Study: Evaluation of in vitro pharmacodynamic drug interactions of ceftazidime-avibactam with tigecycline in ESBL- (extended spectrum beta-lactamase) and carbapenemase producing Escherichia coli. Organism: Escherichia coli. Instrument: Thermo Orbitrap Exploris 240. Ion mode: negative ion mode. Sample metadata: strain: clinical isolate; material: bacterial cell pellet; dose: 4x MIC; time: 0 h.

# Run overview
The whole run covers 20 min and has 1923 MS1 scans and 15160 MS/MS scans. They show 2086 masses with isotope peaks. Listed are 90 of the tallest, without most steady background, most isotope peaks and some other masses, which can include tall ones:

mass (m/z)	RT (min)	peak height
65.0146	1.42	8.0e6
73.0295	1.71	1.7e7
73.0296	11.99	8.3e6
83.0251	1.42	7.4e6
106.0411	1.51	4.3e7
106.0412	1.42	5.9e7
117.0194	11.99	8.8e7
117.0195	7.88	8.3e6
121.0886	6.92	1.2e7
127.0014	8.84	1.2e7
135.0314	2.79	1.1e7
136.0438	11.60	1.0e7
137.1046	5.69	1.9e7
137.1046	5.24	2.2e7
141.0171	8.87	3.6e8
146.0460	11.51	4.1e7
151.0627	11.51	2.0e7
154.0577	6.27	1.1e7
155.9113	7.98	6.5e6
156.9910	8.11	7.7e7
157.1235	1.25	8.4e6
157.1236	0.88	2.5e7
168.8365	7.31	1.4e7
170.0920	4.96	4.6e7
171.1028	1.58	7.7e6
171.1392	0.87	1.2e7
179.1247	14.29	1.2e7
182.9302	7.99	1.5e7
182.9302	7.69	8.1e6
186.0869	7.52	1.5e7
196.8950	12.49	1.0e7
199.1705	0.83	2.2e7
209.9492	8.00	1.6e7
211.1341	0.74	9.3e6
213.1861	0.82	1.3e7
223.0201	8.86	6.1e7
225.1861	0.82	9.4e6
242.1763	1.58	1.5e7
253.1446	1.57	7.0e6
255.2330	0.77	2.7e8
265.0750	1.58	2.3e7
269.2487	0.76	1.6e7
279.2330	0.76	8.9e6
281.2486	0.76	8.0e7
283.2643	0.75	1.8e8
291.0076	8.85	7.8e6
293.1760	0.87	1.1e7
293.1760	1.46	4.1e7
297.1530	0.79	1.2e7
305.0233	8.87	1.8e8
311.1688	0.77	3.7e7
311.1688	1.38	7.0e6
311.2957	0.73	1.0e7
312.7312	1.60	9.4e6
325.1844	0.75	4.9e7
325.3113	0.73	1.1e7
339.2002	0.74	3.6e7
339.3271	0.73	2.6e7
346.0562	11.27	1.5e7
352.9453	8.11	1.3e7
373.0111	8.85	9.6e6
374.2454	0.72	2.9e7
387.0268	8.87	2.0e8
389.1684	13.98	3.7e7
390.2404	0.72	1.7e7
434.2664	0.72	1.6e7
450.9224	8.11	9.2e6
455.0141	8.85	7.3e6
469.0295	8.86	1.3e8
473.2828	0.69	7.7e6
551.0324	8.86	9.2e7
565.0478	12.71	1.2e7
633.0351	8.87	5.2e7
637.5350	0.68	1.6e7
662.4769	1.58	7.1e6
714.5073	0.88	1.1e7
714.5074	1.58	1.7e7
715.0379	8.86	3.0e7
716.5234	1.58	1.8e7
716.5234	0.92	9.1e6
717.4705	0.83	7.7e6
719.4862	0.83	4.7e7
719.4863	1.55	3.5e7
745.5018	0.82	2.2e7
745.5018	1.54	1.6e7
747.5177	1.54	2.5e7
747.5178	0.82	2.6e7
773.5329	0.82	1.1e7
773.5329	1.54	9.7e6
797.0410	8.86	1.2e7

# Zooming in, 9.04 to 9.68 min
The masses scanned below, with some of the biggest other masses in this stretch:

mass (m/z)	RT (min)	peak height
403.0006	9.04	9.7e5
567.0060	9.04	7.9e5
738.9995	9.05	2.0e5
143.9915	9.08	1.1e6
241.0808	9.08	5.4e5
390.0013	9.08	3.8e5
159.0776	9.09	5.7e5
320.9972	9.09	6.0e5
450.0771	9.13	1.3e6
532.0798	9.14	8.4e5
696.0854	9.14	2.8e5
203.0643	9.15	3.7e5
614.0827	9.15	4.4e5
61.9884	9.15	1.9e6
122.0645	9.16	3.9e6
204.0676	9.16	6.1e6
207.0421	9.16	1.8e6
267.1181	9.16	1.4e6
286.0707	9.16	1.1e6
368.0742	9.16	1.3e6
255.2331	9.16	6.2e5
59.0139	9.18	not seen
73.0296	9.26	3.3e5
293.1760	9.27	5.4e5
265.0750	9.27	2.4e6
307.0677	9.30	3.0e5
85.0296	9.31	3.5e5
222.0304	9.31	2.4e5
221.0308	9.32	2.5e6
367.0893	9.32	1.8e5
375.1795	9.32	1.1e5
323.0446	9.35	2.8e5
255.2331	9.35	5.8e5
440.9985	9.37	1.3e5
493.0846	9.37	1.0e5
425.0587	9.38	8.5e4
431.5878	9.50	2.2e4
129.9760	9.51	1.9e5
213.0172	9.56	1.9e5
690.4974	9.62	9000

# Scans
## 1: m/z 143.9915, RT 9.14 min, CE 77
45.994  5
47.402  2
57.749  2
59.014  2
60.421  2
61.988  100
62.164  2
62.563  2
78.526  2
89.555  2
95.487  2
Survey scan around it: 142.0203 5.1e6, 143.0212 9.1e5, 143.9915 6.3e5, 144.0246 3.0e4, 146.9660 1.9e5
Probably not a sample metabolite as such: salt cluster ion, C2H3NO5Na-.

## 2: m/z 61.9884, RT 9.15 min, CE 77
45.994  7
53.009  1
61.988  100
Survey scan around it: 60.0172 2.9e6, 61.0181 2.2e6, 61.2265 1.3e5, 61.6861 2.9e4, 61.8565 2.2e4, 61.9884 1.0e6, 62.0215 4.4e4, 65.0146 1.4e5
Composition NO3-; not identified further. May be an in-source fragment.

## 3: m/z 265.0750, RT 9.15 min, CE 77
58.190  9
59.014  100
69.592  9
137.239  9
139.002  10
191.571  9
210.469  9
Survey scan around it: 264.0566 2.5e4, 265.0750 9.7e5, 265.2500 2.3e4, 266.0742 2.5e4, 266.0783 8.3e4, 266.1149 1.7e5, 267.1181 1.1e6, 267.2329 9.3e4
Ion C10H17O6S-, likely [M-H]- of C10H18O6S; structure open. This scan alone may not settle the call.
Fragment ions: m/z 59.014 C2H3O2-

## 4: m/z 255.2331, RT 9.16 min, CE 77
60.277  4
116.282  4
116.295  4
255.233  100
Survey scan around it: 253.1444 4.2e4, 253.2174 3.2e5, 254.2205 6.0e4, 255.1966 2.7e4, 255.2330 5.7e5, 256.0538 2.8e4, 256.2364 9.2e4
Composition C16H31O2-; not identified further. This scan alone may not settle the call.

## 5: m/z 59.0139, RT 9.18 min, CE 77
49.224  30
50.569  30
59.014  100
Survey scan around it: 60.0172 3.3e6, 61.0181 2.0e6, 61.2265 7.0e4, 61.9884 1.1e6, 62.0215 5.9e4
Composition C2H3O2-; not identified further. This scan alone may not settle the call.

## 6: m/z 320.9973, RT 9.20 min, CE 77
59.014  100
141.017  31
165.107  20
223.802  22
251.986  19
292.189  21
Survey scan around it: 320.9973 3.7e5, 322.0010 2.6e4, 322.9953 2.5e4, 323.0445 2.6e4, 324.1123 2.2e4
Probably not a sample metabolite as such: salt cluster ion, C8H12O8Na2K-. This scan alone may not settle the call.

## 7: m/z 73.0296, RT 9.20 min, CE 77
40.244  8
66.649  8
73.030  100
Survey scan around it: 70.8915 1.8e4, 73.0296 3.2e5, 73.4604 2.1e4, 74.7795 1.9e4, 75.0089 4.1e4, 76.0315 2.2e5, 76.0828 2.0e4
Ion formula probably C3H5O2-. This scan alone may not settle the call.

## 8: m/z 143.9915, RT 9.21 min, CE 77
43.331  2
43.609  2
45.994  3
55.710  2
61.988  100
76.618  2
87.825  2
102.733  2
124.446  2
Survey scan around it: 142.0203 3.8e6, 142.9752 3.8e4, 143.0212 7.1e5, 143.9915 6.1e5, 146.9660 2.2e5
Probably not a sample metabolite as such: salt cluster ion, C2H3NO5Na-.

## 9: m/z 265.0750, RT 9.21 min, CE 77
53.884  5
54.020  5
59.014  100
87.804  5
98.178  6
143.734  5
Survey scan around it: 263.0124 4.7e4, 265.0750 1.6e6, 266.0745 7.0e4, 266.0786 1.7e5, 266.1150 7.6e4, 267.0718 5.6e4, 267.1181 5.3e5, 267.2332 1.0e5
Ion formula probably C10H17O6S-. This scan alone may not settle the call.
Fragment ions: m/z 59.014 C2H3O2-

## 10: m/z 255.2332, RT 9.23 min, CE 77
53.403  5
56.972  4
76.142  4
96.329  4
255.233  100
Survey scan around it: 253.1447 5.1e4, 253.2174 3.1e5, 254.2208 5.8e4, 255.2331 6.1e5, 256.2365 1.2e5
Composition C16H31O2-; not identified further. This scan alone may not settle the call.

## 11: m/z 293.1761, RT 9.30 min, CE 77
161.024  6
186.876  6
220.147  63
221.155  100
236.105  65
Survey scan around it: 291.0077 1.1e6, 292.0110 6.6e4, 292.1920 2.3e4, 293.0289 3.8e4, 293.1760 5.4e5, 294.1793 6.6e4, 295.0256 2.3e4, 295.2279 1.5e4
Composition C17H25O4-; not identified further.
Fragment ions: m/z 236.105 C13H16O4-•; m/z 221.155 C14H21O2- (C3H4O2 lost); m/z 220.147 C14H20O2-•; m/z 161.024 C9H5O3-

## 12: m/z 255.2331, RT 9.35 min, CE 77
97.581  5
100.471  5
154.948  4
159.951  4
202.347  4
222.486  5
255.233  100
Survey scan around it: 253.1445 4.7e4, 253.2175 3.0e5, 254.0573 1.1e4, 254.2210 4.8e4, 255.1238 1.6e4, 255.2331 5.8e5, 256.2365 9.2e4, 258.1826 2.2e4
Composition C16H31O2-; not identified further. This scan alone may not settle the call.

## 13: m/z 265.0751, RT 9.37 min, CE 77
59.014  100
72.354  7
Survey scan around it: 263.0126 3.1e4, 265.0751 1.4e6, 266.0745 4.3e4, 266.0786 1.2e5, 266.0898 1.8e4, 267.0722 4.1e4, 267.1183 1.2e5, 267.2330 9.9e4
Ion C10H17O6S-, likely [M-H]- of C10H18O6S; structure open. This scan alone may not settle the call.
Fragment ions: m/z 59.014 C2H3O2-

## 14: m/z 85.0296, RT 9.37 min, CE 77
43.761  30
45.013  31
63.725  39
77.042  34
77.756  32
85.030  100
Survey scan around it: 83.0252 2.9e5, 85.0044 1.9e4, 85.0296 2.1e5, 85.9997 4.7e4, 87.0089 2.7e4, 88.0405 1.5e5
Composition C4H5O2-; not identified further. This scan alone may not settle the call. Some main peaks are unassigned, so the spectrum may be mixed.

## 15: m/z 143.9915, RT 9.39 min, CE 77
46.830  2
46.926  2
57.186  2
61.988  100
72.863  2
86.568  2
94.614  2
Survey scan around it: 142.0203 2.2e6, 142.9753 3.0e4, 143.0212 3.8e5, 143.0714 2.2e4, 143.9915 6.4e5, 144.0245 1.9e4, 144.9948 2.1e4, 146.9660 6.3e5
Probably not a sample metabolite as such: salt cluster ion, C2H3NO5Na-. This scan alone may not settle the call.

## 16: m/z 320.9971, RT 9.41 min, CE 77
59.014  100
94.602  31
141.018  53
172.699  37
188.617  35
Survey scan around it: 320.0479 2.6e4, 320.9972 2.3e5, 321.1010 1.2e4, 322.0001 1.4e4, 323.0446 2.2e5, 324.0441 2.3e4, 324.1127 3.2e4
Probably not a sample metabolite as such: salt cluster ion, C8H12O8Na2K-.

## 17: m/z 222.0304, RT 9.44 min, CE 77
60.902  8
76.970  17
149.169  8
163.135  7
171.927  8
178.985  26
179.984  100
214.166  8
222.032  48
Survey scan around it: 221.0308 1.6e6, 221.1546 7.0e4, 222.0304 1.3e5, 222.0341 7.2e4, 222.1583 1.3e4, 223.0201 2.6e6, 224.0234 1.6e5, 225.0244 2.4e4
Likely inorganic or metal-containing ion.

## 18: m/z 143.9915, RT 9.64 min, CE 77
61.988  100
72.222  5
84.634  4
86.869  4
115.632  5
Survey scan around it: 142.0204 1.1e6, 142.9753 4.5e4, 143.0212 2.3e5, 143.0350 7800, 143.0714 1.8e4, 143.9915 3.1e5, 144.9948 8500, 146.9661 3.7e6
Probably not a sample metabolite as such: salt cluster ion, C2H3NO5Na-. This scan alone may not settle the call.

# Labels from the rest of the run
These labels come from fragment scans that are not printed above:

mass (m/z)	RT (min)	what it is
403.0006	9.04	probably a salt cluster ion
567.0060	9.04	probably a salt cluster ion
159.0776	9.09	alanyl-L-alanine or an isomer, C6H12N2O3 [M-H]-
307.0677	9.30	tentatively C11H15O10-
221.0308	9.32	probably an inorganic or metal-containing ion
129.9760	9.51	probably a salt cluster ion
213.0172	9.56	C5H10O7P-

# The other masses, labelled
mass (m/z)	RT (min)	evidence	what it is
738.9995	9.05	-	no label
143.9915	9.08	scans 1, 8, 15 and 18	probably a salt cluster ion
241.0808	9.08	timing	probably [M-H+CH3COONa]- of the molecule that gives 159.0776 (alanyl-L-alanine or an isomer)
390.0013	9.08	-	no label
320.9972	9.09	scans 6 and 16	probably a salt cluster ion
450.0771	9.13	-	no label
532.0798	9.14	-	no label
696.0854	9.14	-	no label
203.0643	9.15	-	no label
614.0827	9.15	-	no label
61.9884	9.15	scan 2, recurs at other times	probably NO3- (perhaps background, or a peak's tail)
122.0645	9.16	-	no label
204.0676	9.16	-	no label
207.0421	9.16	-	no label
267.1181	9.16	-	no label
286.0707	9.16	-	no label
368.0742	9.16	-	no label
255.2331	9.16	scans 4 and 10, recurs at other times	probably C16H31O2- (perhaps background, or a peak's tail)
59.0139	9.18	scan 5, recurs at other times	probably C2H3O2- (not in the survey scan, so doubtful) (perhaps background, or a peak's tail)
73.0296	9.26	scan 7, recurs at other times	tentatively C3H5O2- (perhaps background, or a peak's tail)
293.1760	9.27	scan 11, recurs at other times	C17H25O4- (perhaps background, or a peak's tail)
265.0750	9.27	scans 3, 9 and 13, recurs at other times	probably C10H18O6S [M-H]- (perhaps background, or a peak's tail)
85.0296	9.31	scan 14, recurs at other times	probably C4H5O2- (the spectrum may be mixed) (perhaps background, or a peak's tail)
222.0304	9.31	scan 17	probably an inorganic or metal-containing ion
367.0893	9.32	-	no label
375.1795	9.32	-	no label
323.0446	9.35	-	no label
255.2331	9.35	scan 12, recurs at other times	probably C16H31O2- (perhaps background, or a peak's tail)
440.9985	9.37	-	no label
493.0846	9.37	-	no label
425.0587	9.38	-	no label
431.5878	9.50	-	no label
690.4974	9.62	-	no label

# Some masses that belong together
- At 9.09 min, 2 masses probably come from one molecule, alanyl-L-alanine or an isomer (C6H12N2O3): 159.0776 [M-H]- and 241.0808 [M-H+CH3COONa]-.